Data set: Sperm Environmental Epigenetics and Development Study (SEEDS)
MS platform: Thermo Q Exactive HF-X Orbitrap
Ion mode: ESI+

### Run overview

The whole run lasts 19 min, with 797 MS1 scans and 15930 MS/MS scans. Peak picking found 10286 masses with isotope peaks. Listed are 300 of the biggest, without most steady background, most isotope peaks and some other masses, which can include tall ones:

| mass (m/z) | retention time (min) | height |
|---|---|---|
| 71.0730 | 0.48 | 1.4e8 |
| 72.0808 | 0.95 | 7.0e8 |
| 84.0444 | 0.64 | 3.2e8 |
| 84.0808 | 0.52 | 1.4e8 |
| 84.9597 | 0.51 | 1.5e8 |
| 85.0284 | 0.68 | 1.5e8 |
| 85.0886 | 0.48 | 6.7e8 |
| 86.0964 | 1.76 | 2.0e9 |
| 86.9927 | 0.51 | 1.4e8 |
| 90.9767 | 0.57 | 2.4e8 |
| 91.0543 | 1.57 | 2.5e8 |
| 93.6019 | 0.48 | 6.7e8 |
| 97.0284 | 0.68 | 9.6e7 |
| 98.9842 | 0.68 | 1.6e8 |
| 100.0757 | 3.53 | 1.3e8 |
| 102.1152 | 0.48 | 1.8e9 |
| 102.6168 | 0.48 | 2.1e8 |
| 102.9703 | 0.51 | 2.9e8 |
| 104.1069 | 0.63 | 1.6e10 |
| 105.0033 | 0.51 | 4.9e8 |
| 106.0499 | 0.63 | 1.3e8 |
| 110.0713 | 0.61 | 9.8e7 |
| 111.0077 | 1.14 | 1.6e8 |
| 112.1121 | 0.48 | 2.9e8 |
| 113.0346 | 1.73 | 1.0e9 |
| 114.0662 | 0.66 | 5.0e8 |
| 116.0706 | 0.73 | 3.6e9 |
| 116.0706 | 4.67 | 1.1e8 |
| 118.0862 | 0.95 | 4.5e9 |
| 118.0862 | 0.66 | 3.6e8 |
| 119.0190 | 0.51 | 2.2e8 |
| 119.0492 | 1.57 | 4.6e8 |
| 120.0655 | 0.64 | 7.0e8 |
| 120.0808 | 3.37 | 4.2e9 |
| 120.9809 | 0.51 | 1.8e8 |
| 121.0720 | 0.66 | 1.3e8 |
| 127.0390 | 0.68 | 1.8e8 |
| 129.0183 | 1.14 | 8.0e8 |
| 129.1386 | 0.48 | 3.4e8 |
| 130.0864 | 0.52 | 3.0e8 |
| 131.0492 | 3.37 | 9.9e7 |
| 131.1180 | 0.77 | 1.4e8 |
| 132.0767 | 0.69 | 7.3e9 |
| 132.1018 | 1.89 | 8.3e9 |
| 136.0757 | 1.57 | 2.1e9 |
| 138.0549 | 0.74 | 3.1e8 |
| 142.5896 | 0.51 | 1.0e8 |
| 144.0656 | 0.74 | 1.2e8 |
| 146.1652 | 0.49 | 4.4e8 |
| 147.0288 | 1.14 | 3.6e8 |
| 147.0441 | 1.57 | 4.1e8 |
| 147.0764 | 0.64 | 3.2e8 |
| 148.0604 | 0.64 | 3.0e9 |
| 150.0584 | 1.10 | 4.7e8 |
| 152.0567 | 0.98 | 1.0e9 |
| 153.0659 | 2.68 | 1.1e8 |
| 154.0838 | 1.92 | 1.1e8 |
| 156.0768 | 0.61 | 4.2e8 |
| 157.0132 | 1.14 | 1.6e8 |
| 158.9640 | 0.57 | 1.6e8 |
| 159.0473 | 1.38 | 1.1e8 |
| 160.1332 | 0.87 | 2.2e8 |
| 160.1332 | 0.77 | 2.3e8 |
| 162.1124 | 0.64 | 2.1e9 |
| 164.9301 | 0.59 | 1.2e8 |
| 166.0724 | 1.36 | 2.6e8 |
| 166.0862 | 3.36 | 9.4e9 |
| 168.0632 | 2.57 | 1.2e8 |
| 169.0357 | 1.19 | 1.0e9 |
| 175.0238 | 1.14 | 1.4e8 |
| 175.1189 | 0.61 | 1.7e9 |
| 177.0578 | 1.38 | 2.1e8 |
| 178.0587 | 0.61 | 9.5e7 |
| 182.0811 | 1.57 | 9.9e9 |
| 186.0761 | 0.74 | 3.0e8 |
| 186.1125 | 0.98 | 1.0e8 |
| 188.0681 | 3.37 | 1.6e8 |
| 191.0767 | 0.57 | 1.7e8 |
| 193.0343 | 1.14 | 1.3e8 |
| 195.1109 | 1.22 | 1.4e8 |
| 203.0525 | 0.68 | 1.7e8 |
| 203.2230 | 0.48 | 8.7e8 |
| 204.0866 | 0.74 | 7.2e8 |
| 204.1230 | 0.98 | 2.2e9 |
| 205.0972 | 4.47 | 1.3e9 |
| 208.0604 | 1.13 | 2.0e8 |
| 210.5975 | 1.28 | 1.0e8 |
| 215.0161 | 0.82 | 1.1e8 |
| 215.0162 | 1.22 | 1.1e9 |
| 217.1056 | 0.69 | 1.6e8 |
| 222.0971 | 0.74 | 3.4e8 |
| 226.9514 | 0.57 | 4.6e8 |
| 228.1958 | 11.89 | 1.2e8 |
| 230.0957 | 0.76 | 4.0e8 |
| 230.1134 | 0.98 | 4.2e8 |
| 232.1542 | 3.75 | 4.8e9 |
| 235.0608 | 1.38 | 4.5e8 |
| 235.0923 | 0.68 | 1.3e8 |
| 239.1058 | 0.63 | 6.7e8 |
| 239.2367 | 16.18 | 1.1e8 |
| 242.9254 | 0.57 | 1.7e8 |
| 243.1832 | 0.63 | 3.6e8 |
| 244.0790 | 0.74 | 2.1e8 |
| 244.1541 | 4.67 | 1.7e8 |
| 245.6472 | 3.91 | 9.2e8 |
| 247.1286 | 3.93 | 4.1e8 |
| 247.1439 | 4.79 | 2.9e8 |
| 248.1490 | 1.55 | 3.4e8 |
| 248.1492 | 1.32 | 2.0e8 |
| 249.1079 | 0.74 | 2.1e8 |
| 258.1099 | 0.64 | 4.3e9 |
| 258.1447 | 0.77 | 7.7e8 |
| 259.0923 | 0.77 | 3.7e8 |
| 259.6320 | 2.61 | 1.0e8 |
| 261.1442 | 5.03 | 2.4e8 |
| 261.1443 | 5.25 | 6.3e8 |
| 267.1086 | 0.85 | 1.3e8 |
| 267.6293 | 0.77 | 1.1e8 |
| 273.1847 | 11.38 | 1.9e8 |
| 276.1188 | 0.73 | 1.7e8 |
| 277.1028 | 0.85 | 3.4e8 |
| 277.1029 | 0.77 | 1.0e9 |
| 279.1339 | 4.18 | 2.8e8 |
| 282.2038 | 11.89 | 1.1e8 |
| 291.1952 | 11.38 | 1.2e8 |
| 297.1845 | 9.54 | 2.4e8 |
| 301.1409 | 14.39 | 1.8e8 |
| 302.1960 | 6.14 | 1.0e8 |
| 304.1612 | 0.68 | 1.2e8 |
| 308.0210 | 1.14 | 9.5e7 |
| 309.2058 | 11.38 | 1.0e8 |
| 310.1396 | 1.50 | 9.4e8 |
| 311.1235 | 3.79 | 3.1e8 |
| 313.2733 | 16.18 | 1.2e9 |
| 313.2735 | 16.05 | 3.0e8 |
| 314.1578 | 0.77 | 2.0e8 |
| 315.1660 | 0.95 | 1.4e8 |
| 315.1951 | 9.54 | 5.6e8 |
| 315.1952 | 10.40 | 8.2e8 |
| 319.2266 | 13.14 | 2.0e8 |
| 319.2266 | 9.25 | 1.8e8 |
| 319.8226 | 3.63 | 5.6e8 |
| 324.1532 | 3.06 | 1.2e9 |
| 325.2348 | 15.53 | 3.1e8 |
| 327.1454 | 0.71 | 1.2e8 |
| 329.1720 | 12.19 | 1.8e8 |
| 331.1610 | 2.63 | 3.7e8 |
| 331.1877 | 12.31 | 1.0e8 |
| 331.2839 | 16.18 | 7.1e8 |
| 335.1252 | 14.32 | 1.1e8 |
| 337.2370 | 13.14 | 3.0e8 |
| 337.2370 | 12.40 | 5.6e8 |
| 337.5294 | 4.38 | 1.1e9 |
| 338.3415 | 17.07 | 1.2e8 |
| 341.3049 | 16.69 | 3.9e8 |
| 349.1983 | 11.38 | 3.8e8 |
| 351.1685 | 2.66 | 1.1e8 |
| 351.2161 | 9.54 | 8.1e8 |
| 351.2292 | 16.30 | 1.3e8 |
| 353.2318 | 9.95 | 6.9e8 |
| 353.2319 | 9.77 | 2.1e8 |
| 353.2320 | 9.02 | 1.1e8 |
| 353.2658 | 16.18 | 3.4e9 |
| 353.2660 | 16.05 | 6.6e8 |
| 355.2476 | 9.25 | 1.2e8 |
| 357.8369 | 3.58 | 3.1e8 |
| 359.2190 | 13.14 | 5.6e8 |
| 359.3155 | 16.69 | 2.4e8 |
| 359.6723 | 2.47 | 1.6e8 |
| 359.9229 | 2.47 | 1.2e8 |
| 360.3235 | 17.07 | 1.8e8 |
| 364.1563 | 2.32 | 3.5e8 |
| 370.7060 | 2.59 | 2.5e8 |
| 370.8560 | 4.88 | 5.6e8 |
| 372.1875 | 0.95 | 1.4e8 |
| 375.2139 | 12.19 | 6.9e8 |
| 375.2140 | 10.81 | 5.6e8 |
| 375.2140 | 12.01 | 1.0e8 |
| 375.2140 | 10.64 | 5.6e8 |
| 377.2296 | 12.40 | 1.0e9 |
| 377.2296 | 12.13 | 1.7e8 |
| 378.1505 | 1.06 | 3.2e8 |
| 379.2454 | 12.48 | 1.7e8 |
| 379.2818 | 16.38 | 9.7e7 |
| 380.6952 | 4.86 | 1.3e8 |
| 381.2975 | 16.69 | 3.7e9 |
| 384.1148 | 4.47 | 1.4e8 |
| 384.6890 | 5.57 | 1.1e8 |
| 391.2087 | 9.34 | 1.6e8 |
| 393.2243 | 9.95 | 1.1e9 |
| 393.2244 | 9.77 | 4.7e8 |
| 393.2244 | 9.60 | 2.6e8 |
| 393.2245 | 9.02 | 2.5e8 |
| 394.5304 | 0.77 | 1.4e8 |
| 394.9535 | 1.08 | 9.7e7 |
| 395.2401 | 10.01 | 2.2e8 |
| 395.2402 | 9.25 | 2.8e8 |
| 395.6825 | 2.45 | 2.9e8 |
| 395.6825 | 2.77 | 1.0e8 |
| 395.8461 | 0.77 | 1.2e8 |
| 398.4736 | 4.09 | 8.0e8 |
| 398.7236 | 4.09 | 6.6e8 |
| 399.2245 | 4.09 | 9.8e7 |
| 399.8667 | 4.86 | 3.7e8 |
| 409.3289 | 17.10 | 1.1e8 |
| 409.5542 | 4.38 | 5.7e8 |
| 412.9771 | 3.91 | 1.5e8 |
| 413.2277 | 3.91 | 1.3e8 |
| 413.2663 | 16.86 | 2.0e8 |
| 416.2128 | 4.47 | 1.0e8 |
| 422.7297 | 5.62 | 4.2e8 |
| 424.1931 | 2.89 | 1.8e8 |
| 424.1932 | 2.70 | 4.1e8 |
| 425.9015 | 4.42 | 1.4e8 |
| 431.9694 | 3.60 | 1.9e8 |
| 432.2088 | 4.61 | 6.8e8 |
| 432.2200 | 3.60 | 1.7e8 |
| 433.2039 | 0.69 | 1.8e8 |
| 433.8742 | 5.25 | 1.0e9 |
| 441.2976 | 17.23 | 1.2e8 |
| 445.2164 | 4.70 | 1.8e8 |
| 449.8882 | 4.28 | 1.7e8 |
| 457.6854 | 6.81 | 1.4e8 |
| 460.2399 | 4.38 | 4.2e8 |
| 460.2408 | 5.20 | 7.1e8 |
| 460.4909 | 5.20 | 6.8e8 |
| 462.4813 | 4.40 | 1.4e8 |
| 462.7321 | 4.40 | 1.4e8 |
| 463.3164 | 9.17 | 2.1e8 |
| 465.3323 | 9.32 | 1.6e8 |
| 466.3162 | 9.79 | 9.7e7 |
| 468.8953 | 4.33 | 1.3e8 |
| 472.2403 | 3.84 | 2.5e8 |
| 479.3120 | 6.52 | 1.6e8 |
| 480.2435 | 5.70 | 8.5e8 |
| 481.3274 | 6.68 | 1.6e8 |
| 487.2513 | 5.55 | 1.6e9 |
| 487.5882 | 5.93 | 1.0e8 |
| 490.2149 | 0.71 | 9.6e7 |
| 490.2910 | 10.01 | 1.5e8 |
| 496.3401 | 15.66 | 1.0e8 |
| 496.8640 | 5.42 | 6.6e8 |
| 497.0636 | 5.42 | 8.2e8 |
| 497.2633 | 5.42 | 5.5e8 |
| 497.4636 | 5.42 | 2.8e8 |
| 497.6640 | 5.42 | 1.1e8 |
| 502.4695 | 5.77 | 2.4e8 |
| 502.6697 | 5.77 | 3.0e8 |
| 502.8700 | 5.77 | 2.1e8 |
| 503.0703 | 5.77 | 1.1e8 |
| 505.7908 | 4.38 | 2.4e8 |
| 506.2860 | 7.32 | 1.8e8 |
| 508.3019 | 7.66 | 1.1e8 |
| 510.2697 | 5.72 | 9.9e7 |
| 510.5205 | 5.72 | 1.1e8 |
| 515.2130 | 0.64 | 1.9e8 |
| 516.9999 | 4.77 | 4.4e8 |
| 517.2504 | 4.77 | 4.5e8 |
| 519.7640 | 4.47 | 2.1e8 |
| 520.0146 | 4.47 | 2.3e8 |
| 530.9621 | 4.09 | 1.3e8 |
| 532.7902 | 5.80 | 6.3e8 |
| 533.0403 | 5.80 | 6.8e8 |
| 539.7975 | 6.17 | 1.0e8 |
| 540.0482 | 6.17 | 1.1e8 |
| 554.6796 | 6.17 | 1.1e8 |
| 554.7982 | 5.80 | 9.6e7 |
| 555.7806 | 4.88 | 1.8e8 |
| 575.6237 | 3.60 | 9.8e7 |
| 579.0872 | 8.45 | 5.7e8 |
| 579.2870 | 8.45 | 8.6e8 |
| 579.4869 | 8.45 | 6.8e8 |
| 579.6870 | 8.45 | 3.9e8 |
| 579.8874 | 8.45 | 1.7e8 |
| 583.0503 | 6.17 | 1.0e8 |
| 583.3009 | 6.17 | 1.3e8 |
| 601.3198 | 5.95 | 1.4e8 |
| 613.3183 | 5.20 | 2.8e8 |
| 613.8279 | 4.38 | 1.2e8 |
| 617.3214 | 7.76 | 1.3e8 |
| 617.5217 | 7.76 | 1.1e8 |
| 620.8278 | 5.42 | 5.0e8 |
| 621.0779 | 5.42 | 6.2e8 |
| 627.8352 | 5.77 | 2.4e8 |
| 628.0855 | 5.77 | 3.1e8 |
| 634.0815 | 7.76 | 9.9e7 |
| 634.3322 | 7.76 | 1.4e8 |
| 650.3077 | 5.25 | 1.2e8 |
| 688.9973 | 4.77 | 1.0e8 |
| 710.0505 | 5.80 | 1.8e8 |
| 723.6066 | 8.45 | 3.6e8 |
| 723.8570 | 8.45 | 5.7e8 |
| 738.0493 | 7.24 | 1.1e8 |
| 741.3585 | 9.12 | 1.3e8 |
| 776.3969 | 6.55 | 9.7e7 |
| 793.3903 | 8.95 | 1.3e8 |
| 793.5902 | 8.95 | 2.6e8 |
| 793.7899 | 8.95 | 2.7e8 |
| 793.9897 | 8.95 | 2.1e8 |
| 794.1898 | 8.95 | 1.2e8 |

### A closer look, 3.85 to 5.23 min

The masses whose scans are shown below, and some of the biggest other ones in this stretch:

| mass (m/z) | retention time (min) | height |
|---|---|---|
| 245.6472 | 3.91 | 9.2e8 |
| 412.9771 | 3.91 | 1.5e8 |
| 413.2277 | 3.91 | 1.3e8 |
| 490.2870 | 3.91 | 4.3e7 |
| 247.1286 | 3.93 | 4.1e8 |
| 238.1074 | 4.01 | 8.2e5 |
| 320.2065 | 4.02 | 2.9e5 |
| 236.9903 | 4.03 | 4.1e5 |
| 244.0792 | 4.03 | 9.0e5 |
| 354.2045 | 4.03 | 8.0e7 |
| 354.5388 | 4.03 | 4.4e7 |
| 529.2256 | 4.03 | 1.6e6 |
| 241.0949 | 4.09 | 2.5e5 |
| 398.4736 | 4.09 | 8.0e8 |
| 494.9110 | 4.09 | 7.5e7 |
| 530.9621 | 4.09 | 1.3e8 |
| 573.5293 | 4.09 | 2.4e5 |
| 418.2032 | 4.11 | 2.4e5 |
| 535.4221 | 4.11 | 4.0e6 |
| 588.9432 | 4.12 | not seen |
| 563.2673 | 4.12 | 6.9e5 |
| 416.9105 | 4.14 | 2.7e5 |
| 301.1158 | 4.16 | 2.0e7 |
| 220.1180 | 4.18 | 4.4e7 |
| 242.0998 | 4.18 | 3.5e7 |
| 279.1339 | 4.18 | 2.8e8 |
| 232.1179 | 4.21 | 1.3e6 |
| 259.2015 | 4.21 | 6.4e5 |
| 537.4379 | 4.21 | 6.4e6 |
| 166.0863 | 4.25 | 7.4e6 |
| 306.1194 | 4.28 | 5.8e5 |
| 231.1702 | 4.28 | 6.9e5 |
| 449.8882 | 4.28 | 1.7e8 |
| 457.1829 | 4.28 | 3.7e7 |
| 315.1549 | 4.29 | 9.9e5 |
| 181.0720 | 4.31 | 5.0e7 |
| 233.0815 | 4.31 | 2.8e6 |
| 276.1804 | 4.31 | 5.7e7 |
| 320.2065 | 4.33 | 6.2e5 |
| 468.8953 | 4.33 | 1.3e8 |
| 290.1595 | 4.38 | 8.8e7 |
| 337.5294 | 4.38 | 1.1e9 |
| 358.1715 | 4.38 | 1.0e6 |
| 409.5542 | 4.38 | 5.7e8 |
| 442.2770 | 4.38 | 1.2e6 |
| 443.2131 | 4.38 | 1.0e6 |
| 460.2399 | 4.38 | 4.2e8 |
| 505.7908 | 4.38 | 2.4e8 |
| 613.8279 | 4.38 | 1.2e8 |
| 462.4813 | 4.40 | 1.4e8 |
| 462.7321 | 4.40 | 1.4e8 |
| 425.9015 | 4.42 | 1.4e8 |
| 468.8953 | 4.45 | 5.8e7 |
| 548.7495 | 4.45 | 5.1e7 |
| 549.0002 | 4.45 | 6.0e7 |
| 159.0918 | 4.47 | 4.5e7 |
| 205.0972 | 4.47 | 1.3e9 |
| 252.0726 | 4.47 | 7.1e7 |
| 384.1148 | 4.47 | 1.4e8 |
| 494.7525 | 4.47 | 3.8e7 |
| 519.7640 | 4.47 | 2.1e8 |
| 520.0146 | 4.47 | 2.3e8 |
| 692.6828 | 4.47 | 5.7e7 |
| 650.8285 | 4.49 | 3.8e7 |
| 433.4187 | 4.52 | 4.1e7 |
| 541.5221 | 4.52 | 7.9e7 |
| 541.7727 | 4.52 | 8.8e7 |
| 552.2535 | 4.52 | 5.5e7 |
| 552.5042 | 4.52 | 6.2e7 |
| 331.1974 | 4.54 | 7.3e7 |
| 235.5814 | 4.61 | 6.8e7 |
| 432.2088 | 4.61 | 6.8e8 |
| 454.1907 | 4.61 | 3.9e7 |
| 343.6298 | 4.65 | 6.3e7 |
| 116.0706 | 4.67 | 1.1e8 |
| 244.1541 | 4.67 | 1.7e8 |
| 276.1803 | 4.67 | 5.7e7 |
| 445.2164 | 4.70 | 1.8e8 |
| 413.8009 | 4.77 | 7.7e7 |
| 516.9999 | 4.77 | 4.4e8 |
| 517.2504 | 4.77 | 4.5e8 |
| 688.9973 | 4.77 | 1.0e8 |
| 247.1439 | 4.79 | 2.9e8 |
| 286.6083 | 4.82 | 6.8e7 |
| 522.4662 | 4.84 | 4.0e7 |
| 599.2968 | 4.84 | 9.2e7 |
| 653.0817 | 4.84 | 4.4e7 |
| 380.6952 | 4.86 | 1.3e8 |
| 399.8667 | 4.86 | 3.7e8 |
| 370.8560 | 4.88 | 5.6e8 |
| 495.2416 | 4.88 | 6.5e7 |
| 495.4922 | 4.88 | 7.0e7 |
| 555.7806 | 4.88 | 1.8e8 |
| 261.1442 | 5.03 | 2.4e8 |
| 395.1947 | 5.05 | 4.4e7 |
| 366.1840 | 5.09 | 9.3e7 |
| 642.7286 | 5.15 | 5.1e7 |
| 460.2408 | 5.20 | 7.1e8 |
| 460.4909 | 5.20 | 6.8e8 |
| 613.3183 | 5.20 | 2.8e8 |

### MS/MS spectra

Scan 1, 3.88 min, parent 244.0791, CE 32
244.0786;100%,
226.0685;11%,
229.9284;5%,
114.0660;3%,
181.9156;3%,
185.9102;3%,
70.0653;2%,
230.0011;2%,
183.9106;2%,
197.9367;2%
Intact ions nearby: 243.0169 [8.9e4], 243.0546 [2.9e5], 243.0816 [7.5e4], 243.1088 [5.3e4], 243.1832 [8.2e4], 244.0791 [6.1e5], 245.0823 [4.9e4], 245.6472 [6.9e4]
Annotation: [M+Na]+ of C8H15NO6; a weak lead is N-acetylglucosamine, CC(=O)NC1C(O)OC(CO)C(O)C1O or something close to it.

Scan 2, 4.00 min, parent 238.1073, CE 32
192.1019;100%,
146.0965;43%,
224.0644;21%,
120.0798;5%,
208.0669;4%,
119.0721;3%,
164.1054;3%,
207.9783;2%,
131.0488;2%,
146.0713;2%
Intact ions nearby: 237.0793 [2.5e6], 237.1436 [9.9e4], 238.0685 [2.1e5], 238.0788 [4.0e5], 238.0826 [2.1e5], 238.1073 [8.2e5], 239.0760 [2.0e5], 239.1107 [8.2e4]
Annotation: Level 2: C12H15NO4 | [M+H]+ | CC(NC(Cc1ccccc1)C(=O)O)C(=O)O.
Assigned peaks: 192.1019 = C11H14NO2+ loss of CH2O2; 146.0965 = C10H12N+ loss of C2H4O4; 131.0488 = C9H7O+

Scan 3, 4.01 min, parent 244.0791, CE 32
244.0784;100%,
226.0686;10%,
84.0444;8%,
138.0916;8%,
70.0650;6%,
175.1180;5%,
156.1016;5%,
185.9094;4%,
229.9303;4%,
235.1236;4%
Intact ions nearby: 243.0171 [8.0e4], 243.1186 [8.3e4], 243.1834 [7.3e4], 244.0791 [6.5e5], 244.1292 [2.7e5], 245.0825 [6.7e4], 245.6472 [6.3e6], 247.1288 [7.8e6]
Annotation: [M+Na]+ of C8H15NO6; a weak lead is N-acetylglucosamine, CC(=O)NC1C(O)OC(CO)C(O)C1O or something close to it. (p = 0.61). Class: Organooxygen compounds. This scan alone may not settle the call.
Assigned peaks: 244.0784 = precursor; 226.0686 = C8H13NNaO5+ loss of H2O; 84.0444 = C4H6NO+; 70.0650 = C4H8N+

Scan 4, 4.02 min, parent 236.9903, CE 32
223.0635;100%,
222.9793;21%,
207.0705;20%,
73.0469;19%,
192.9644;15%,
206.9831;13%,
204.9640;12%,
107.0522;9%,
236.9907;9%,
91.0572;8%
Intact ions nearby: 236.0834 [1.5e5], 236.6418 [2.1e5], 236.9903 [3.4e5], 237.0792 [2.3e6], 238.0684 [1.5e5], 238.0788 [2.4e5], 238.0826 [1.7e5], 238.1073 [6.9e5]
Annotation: Likely siloxane background ion. (p = 0.95) The spectrum may be mixed.

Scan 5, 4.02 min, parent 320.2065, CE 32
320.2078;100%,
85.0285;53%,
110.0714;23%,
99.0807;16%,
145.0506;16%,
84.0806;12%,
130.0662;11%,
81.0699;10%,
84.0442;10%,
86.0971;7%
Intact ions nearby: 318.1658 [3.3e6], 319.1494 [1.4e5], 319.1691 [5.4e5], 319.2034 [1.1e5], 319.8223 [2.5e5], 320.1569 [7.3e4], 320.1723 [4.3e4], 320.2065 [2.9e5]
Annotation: Tentatively the lipid CAR 8:0;O2 (C15H29NO6, [M+H]+). (p = 0.75) The spectrum may be mixed.
Assigned peaks: 320.2078 = precursor; 145.0506 = C6H9O4+; 130.0662 = C9H8N+; 99.0807 = C6H11O+; 86.0971 = C5H12N+; 85.0285 = C4H5O2+; 84.0806 = C5H10N+; 84.0442 = C4H6NO+; 81.0699 = C6H9+

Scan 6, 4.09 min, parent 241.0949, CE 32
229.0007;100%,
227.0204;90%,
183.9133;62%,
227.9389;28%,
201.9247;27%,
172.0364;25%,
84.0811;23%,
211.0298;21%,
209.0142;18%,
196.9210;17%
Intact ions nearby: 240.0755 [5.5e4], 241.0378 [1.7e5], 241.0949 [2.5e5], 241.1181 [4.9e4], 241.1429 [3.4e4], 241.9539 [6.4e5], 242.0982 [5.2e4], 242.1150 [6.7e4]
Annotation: The ion is C12H14N2NaO2+. This ion alone may not settle the call. Some main peaks are unassigned, so the spectrum may be mixed.

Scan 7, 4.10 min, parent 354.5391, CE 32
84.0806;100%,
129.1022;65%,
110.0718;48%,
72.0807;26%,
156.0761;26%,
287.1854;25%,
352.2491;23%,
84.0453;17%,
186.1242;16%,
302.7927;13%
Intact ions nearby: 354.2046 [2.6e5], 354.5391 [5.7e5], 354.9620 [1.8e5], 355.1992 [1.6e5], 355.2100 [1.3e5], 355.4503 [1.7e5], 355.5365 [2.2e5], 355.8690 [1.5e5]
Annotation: By mass alone: 129.1022 C6H13N2O+, 84.0806 C5H10N+, 72.0807 C4H10N+. The spectrum may be mixed.

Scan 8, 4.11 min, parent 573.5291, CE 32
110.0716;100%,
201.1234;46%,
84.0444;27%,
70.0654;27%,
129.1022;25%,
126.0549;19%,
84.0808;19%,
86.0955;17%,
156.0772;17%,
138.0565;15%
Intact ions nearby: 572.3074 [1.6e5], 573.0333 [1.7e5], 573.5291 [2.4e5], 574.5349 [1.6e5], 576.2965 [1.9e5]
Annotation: By mass alone: 156.0772 C6H10N3O2+, 129.1022 C6H13N2O+, 126.0549 C6H8NO2+, 110.0716 C5H8N3+, 84.0808 C5H10N+, 84.0444 C4H6NO+, 70.0654 C4H8N+.

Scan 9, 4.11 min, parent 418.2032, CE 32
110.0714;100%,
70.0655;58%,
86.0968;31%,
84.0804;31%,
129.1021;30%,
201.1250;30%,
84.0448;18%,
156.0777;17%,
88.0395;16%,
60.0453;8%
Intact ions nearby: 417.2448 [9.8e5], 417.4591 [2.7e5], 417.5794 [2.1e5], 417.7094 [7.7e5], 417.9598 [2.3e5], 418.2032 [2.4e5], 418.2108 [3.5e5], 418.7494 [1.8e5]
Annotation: By mass alone: 129.1021 C6H13N2O+, 110.0714 C5H8N3+, 88.0395 C3H6NO2+, 86.0968 C5H12N+, 84.0804 C5H10N+, 84.0448 C4H6NO+, 70.0655 C4H8N+. The spectrum may be mixed.

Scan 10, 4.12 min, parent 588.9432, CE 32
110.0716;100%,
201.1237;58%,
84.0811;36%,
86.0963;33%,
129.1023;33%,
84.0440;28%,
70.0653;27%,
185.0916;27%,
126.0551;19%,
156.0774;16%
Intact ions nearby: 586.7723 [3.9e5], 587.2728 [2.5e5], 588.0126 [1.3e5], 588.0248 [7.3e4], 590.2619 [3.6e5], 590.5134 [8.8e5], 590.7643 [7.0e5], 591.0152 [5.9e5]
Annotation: By mass alone: 129.1023 C6H13N2O+, 126.0551 C6H8NO2+, 110.0716 C5H8N3+, 86.0963 C5H12N+, 84.0811 C5H10N+, 84.0440 C4H6NO+, 70.0653 C4H8N+.

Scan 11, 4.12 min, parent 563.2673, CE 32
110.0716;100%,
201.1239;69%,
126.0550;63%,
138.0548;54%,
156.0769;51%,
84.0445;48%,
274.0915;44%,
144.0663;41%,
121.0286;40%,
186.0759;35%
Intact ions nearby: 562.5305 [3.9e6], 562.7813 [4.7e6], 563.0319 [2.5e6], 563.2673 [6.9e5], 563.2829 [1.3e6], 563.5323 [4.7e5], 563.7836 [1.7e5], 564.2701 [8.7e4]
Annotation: Candidate ion formulas, none certain: C22H39N6O11+, score 0.71. The first would be C22H38N6O11 as [M+H]+. If C22H39N6O11+: peaks explained: 274.0915 C11H16NO7+, 201.1239 C9H17N2O3+, 186.0759 C8H12NO4+, 156.0769 C6H10N3O2+, 144.0663 C6H10NO3+, 138.0548 C7H8NO2+, 126.0550 C6H8NO2+, 121.0286 C7H5O2+, 110.0716 C5H8N3+, 84.0445 C4H6NO+. The spectrum may be mixed.

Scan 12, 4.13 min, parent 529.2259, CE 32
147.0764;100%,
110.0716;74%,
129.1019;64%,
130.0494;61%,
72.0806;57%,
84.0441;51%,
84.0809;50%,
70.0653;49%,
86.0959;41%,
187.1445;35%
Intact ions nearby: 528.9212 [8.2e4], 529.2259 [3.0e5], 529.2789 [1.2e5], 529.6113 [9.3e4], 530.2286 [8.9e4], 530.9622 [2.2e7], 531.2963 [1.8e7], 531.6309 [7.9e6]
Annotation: Likely formula C21H32N6O10 ([M+H]+, ion C21H33N6O10+). (p = 0.84) The spectrum may be mixed.
Ranked candidates for C21H32N6O10 [M+H]+: CC(C)C(NC(=O)CNC(=O)C(CC(=O)O)NC(=O)C1CCC(=O)N1)C(=O)NC(CCC(N)=O)C(=O)O (in silico): 16%; something else: 84%
Assigned peaks: 187.1445 = C9H19N2O2+; 147.0764 = C5H11N2O3+; 130.0494 = C5H8NO3+; 129.1019 = C6H13N2O+; 110.0716 = C5H8N3+; 86.0959 = C5H12N+; 84.0809 = C5H10N+; 84.0441 = C4H6NO+; 72.0806 = C4H10N+; 70.0653 = C4H8N+

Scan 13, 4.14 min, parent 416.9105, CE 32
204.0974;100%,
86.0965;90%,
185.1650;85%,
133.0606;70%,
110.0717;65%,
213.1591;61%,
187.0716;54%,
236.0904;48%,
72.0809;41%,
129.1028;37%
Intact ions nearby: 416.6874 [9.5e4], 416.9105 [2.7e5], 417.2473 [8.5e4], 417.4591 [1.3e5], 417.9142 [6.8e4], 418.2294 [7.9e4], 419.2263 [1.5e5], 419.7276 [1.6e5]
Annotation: By mass alone: 129.1028 C6H13N2O+, 110.0717 C5H8N3+, 86.0965 C5H12N+, 72.0809 C4H10N+. The spectrum may be mixed.

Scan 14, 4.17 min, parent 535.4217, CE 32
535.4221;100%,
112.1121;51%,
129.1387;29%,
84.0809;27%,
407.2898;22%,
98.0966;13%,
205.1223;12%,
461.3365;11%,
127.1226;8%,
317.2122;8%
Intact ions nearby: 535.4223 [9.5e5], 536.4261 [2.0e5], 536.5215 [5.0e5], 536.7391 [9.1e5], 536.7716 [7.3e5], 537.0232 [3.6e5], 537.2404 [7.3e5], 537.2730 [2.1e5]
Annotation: Best ion formula, uncertain: C30H55N4O4+. (p = 0.81).
Assigned peaks: 535.4221 = precursor; 461.3365 = C27H45N2O4+ loss of C3H10N2; 407.2898 = C23H39N2O4+; 317.2122 = C20H29O3+; 205.1223 = C13H17O2+; 129.1387 = C7H17N2+; 127.1226 = C7H15N2+; 112.1121 = C7H14N+; 98.0966 = C6H12N+; 84.0809 = C5H10N+

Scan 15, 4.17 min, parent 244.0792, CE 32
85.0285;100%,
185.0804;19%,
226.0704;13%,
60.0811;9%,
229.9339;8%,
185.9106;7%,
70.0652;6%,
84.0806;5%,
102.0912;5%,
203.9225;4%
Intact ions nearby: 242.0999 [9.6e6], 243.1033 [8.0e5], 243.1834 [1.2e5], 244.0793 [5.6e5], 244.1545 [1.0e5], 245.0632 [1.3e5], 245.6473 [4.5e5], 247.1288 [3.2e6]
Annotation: By mass alone: 102.0912 C5H12NO+, 85.0285 C4H5O2+, 84.0806 C5H10N+, 70.0652 C4H8N+, 60.0811 C3H10N+. Candidate ion formulas, none certain: C8H15NNaO6+, score 0.49.

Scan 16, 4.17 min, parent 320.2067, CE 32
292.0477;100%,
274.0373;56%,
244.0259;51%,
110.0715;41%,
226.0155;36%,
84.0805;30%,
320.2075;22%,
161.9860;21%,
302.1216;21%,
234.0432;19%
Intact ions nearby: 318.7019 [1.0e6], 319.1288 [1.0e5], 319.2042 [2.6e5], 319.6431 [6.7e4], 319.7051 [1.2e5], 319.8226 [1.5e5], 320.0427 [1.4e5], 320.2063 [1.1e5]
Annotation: The ion is C15H30NO6+. This scan alone may not settle the call. Some main peaks are unassigned, so the spectrum may be mixed. The spectrum may be mixed.

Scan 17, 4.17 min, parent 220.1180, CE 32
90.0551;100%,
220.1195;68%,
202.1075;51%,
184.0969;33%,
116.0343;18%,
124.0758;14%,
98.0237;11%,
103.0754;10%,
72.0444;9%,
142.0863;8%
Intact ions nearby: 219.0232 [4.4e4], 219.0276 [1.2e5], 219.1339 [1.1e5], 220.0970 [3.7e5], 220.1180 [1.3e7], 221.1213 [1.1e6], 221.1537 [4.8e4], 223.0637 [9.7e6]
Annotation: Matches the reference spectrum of pantothenic acid. Formula C9H17NO5, ion [M+H]+, structure CC(C)(CO)C(O)C(=O)NCCC(=O)O.
Assigned peaks: 220.1195 = precursor; 202.1075 = C9H16NO4+ loss of H2O; 184.0969 = C9H14NO3+ loss of 2 H2O; 142.0863 = C7H12NO2+ loss of C2H6O3; 124.0758 = C7H10NO+; 116.0343 = C4H6NO3+ (*C(=O)NCCC(=O)O); 103.0754 = C5H11O2+ (*C(O)C(C)(C)CO); 98.0237 = C4H4NO2+; 90.0551 = C3H8NO2+; 72.0444 = C3H6NO+

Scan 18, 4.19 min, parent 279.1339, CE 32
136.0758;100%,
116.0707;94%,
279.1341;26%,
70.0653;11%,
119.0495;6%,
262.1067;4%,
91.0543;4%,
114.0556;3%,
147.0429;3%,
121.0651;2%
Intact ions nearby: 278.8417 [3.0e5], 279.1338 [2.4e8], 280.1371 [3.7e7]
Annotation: tyrosyl-proline, C14H18N2O4, [M+H]+, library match (level 2). SMILES NC(Cc1ccc(O)cc1)C(=O)N1CCCC1C(=O)O. Belongs to Organic acids and derivatives > Carboxylic acids and derivatives.
Assigned peaks: 279.1341 = precursor; 262.1067 = C14H16NO4+ loss of NH3; 136.0758 = C8H10NO+ tyrosine immonium; 121.0651 = C8H9O+; 119.0495 = C8H7O+; 116.0707 = C5H10NO2+ (*N1CCCC1C(=O)O); 114.0556 = C5H8NO2+ (*N1CCCC1C(=O)O); 91.0543 = C7H7+ benzyl/tropylium; 70.0653 = C4H8N+ pyrrolinium (proline/pyrrolidine immonium)

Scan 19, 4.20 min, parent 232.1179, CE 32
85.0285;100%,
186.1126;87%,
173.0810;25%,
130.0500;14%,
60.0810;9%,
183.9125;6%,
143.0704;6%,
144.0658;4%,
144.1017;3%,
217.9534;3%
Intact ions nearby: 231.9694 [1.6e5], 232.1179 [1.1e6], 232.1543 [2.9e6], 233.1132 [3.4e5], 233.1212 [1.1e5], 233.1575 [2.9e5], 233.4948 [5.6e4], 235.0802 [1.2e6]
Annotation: Best ion formula, uncertain: C10H18NO5+. The call may need more than this one scan. (p = 0.82) The spectrum may be mixed.
Ranked candidates for C10H17NO5 [M+H]+: CC(C)CC(=O)NC(CCC(=O)O)C(=O)O: 7%; 2-(2-methylbutanoylamino)pentanedioic acid, CCC(C)C(=O)NC(CCC(=O)O)C(=O)O: 3%; something else: 90%
Assigned peaks: 186.1126 = C9H16NO3+ loss of CH2O2; 173.0810 = C8H13O4+ loss of C2H5NO; 143.0704 = C7H11O3+ loss of C3H7NO2; 130.0500 = C5H8NO3+; 85.0285 = C4H5O2+; 60.0810 = C3H10N+

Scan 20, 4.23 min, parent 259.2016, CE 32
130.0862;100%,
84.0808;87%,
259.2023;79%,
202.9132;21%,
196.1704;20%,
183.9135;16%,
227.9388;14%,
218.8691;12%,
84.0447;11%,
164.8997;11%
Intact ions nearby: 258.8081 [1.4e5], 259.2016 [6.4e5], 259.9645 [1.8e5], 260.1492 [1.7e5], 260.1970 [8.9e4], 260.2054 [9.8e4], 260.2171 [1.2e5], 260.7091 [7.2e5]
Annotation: Candidate ion formulas, none certain: C13H27N2O3+, score 0.62. The first would be C13H26N2O3 as [M+H]+. If C13H27N2O3+: peaks explained: 196.1704 C12H22NO+, 130.0862 C6H12NO2+, 84.0808 C5H10N+, 84.0447 C4H6NO+.

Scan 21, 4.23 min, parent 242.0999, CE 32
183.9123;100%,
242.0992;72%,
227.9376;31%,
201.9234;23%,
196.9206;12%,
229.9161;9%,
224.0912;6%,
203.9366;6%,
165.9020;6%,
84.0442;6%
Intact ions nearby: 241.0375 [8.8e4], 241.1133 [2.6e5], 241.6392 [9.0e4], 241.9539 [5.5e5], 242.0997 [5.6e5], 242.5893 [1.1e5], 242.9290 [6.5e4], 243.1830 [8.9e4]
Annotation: Elutes with scan 17, and the two masses fit one molecule, C9H17NO5, as [M+H]+ there and [M+Na]+ here. The ion is then C9H17NNaO5+.

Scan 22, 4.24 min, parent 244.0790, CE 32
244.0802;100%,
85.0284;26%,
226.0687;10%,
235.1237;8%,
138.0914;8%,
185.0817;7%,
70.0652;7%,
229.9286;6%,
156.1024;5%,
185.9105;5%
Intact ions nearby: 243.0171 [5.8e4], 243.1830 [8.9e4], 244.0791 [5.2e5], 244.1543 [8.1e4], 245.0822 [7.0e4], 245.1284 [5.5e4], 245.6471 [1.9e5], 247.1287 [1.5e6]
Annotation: [M+Na]+ of C8H15NO6; a weak lead is N-acetylglucosamine, CC(=O)NC1C(O)OC(CO)C(O)C1O or something close to it. (p = 0.62).
Assigned peaks: 244.0802 = precursor; 226.0687 = C8H13NNaO5+ loss of H2O; 85.0284 = C4H5O2+; 70.0652 = C4H8N+

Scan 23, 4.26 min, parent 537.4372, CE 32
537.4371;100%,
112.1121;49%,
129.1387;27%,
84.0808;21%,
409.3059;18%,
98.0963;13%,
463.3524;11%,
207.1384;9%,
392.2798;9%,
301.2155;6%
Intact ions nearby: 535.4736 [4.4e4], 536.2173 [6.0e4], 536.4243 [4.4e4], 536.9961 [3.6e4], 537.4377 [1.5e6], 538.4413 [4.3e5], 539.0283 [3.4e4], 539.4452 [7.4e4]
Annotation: Candidate ion formulas, none certain: C30H57N4O4+, score 0.50. The first would be C30H56N4O4 as [M+H]+. If C30H57N4O4+: fragment formulas: 463.3524 C27H47N2O4+, 409.3059 C23H41N2O4+, 392.2798 C23H38NO4+, 207.1384 C13H19O2+, 129.1387 C7H17N2+, 112.1121 C7H14N+, 98.0963 C6H12N+, 84.0808 C5H10N+.

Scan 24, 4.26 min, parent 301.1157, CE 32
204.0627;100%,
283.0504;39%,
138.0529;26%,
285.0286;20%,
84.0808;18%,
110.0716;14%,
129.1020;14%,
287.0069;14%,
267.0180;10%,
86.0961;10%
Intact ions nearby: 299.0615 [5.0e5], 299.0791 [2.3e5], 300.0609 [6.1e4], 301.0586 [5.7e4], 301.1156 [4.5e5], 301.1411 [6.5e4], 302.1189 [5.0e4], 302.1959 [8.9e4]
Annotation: Elutes with scan 18, and together they fit one molecule, C14H18N2O4, as [M+H]+ there and [M+Na]+ here. Without that clue: By mass alone: 129.1020 C6H13N2O+, 110.0716 C5H8N3+, 86.0961 C5H12N+, 84.0808 C5H10N+.

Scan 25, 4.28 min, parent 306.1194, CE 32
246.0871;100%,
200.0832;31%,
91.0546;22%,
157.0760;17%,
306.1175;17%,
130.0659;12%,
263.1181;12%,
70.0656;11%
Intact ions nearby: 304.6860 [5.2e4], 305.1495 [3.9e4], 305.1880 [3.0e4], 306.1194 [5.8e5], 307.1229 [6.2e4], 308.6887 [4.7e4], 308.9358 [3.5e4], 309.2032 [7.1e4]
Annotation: Candidate ion formulas, none certain: C13H16N5O4+, score 0.58. The first would be C13H15N5O4 as [M+H]+. If C13H16N5O4+: assigned product ions: 246.0871 C12H12N3O3+, 157.0760 C10H9N2+, 130.0659 C9H8N+, 91.0546 C7H7+, 70.0656 C4H8N+.

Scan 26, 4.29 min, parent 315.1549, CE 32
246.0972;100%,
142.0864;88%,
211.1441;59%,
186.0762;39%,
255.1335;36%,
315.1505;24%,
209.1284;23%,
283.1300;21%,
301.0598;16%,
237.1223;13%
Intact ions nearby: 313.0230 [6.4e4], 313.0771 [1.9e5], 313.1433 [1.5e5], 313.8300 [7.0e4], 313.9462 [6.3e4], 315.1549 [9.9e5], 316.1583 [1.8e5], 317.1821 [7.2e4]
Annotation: Best ion formula, uncertain: C14H23N2O6+. (p = 0.80).
Assigned peaks: 283.1300 = C13H19N2O5+ loss of CH4O; 255.1335 = C12H19N2O4+ loss of C2H4O2; 246.0972 = C10H16NO6+ loss of C4H7N; 211.1441 = C11H19N2O2+; 209.1284 = C11H17N2O2+; 186.0762 = C8H12NO4+; 142.0864 = C7H12NO2+

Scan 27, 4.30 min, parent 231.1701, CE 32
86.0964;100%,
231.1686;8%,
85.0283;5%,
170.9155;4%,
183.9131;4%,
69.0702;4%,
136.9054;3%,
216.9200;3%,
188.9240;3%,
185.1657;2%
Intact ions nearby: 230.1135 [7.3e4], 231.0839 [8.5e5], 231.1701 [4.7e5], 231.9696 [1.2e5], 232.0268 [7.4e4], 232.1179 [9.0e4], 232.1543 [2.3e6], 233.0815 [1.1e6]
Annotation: Best ion formula, uncertain: C11H23N2O3+. This scan alone may not settle the call. (p = 0.82) The spectrum may be mixed.
Assigned peaks: 231.1686 = precursor; 86.0964 = C5H12N+; 85.0283 = C4H5O2+

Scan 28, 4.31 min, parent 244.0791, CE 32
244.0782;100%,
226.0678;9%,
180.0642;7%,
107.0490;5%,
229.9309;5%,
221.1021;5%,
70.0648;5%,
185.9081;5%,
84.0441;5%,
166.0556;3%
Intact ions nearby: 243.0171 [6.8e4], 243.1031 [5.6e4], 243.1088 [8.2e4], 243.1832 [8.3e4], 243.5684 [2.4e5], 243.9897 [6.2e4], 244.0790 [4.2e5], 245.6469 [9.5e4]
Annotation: Best ion formula, uncertain: C8H15NNaO6+. (p = 0.76).
Ranked candidates for C8H15NO6 [M+Na]+: N-acetylglucosamine, CC(=O)NC1C(O)OC(CO)C(O)C1O: 14%; something else: 86%
Assigned peaks: 244.0782 = precursor; 226.0678 = C8H13NNaO5+ loss of H2O; 180.0642 = C7H11NNaO3+ loss of CH2O2 + H2O; 107.0490 = C7H7O+; 84.0441 = C4H6NO+; 70.0648 = C4H8N+

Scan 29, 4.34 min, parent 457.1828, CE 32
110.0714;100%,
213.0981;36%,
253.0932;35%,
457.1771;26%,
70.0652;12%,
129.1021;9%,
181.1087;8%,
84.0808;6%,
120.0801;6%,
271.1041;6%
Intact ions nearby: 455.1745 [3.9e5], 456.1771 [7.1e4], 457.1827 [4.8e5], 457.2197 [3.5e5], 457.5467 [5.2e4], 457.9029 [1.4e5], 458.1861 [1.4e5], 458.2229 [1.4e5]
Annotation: By mass alone: 129.1021 C6H13N2O+, 110.0714 C5H8N3+, 84.0808 C5H10N+, 70.0652 C4H8N+. The spectrum may be mixed.

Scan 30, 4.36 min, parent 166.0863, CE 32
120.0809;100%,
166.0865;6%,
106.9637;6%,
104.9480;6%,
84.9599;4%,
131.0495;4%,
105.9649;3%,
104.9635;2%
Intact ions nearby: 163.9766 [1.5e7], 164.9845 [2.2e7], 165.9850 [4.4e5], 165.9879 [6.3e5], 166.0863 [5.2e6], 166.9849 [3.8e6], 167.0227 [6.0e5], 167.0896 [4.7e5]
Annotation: The ion is C9H12NO2+. This scan alone may not settle the call. (p = 0.98).
Assigned peaks: 166.0865 = precursor; 120.0809 = C8H10N+ loss of CH2O2

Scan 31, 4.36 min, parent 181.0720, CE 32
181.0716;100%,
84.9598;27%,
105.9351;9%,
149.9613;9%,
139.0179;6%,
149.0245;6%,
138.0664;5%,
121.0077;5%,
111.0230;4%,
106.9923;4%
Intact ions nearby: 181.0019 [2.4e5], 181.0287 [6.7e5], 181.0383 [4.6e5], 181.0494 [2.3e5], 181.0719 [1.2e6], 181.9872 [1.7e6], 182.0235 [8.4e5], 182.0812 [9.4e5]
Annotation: Best ion formula, uncertain: C7H9N4O2+. This scan alone may not settle the call. The spectrum may be mixed.

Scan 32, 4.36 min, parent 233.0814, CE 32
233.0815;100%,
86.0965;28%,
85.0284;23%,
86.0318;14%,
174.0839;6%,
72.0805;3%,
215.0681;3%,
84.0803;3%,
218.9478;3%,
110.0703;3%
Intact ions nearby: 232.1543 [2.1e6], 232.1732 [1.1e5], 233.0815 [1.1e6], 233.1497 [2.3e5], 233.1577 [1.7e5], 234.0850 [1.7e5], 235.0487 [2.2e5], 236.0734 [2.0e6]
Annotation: By mass alone: 86.0965 C5H12N+, 85.0284 C4H5O2+, 84.0803 C5H10N+, 72.0805 C4H10N+.

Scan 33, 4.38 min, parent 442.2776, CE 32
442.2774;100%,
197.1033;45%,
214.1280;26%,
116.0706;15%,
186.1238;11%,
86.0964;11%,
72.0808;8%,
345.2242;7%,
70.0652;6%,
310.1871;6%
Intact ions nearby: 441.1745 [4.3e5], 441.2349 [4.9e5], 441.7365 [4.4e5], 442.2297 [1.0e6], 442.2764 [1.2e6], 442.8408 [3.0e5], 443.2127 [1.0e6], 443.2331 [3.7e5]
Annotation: Likely formula C19H35N7O5 ([M+H]+, ion C19H36N7O5+). (p = 0.93).
Assigned peaks: 442.2774 = precursor; 345.2242 = C14H29N6O4+ loss of C5H7NO; 310.1871 = C14H24N5O3+; 197.1033 = C8H13N4O2+; 186.1238 = C8H16N3O2+; 116.0706 = C5H10NO2+; 86.0964 = C5H12N+; 72.0808 = C4H10N+; 70.0652 = C4H8N+

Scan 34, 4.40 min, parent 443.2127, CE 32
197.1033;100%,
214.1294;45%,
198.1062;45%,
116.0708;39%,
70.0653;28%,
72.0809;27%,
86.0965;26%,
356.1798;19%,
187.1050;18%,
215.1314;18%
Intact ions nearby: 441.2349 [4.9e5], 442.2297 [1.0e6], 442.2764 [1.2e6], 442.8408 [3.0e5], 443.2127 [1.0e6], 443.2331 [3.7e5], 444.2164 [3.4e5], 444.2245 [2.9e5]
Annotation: By mass alone: 116.0708 C5H10NO2+, 86.0965 C5H12N+, 72.0809 C4H10N+, 70.0653 C4H8N+.

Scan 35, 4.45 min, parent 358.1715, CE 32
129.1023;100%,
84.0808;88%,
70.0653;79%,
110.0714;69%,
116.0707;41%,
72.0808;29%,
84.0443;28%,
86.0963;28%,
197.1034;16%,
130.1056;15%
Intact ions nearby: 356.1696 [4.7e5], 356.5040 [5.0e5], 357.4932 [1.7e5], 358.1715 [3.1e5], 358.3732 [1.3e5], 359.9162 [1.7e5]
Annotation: By mass alone: 129.1023 C6H13N2O+, 116.0707 C5H10NO2+, 110.0714 C5H8N3+, 86.0963 C5H12N+, 84.0808 C5H10N+, 84.0443 C4H6NO+, 72.0808 C4H10N+, 70.0653 C4H8N+. Candidate ion formulas, none certain: C14H24N5O6+, score 0.49.

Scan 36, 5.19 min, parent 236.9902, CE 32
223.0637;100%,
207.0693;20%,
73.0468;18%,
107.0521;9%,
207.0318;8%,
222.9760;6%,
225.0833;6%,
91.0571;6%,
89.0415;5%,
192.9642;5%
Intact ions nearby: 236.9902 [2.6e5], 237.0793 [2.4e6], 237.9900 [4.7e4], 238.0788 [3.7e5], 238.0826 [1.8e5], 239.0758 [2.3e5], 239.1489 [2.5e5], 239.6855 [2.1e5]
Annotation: Likely siloxane background ion. (p = 0.95) The spectrum may be mixed.

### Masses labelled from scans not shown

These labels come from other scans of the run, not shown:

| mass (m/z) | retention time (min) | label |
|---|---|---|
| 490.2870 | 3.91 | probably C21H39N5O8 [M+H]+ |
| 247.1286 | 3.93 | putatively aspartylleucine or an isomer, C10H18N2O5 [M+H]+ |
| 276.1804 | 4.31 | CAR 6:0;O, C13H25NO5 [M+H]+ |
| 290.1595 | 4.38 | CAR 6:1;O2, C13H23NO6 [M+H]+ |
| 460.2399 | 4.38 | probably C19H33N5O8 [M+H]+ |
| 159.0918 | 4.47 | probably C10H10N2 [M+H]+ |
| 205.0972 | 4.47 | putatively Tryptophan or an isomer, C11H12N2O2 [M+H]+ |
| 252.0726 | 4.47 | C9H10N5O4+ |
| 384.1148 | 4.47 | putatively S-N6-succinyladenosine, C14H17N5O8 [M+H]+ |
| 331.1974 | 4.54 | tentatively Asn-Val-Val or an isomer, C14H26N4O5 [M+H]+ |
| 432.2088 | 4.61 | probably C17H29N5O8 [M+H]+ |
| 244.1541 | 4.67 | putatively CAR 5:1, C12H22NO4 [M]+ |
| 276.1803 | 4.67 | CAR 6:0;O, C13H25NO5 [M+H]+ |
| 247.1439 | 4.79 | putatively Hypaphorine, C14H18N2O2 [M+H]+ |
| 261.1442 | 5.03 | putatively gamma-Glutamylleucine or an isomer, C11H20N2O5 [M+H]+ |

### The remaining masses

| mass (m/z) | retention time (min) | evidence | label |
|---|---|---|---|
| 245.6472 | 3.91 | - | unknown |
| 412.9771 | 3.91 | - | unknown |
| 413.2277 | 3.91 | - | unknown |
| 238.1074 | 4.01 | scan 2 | putatively CC(NC(Cc1ccccc1)C(=O)O)C(=O)O, C12H15NO4 [M+H]+ |
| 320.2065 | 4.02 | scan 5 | tentatively CAR 8:0;O2, C15H29NO6 [M+H]+ (the spectrum may be mixed) |
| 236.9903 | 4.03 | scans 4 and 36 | probably a siloxane background ion |
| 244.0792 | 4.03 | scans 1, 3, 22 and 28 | tentatively N-acetylglucosamine or an isomer, C8H15NO6 [M+Na]+ |
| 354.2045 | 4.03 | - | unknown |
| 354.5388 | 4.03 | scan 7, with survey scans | probably an isotope peak of 354.2045 |
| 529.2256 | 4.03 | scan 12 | probably C21H32N6O10 [M+H]+ (the spectrum may be mixed) |
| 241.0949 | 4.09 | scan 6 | probably C12H14N2NaO2+ (the spectrum may be mixed) |
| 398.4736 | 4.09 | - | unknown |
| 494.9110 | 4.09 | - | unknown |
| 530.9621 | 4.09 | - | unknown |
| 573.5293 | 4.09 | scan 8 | unknown |
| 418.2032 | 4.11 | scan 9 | unknown |
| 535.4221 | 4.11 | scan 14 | tentatively C30H55N4O4+ |
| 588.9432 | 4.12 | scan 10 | unknown |
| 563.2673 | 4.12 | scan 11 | unknown |
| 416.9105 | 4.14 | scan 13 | unknown |
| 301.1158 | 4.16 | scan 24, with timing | probably [M+Na]+ of the molecule that gives 279.1339 (putatively tyrosyl-proline) |
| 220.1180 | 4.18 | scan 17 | putatively pantothenic acid, C9H17NO5 [M+H]+ |
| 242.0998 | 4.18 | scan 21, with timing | probably [M+Na]+ of the molecule that gives 220.1180 (putatively pantothenic acid) |
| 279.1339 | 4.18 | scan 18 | putatively tyrosyl-proline, C14H18N2O4 [M+H]+ |
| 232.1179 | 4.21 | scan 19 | tentatively C10H18NO5+ (the spectrum may be mixed) |
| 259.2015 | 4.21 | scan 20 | unknown |
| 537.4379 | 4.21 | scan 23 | unknown |
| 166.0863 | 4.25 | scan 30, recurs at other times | probably C9H12NO2+ (perhaps background, or a peak's tail) |
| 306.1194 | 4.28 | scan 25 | unknown |
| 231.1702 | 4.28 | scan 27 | tentatively C11H23N2O3+ (the spectrum may be mixed) |
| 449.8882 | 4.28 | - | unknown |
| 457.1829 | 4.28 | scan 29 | unknown |
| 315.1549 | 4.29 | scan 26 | tentatively C14H23N2O6+ |
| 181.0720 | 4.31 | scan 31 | tentatively C7H9N4O2+ (the spectrum may be mixed) |
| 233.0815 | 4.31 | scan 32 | unknown |
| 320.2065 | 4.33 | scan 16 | probably C15H30NO6+ (the spectrum may be mixed) |
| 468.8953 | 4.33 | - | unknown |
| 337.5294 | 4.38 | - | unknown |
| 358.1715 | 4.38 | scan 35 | unknown |
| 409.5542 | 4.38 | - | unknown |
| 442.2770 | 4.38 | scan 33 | probably C19H35N7O5 [M+H]+ |
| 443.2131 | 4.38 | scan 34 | unknown |
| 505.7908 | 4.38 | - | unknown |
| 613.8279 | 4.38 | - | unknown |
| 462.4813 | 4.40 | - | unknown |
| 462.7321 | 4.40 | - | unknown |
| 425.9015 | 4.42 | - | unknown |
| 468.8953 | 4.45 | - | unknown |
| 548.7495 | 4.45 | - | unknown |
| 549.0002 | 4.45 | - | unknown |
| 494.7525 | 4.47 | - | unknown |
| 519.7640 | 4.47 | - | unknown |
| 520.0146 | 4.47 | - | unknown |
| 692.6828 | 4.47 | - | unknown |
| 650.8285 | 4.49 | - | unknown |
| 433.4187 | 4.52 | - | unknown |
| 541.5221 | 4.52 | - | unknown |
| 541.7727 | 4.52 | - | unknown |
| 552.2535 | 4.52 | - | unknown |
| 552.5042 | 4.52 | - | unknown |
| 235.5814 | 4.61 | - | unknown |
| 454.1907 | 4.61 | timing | probably [M+Na]+ of the molecule that gives 432.2088 (C17H29N5O8) |
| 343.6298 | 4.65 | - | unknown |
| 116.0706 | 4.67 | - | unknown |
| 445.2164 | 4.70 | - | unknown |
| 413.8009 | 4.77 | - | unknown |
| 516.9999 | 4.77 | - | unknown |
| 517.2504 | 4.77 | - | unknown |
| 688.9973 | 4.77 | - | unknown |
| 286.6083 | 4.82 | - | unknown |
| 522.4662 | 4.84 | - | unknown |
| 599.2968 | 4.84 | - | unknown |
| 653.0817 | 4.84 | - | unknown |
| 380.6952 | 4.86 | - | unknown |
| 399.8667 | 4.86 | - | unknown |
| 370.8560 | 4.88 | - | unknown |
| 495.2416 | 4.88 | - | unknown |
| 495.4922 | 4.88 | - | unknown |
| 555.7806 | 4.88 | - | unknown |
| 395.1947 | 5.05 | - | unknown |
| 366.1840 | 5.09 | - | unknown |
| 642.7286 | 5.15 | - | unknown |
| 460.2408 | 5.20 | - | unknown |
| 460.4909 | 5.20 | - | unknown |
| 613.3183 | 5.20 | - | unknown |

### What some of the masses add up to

- At 4.18 min, 2 masses probably come from one molecule, putatively tyrosyl-proline (C14H18N2O4): 279.1339 [M+H]+ and 301.1158 [M+Na]+.
- At 4.18 min, 2 masses probably come from one molecule, putatively pantothenic acid (C9H17NO5): 220.1180 [M+H]+ and 242.0998 [M+Na]+.
- At 4.61 min, 2 masses probably come from one molecule, C17H29N5O8: 432.2088 [M+H]+ and 454.1907 [M+Na]+.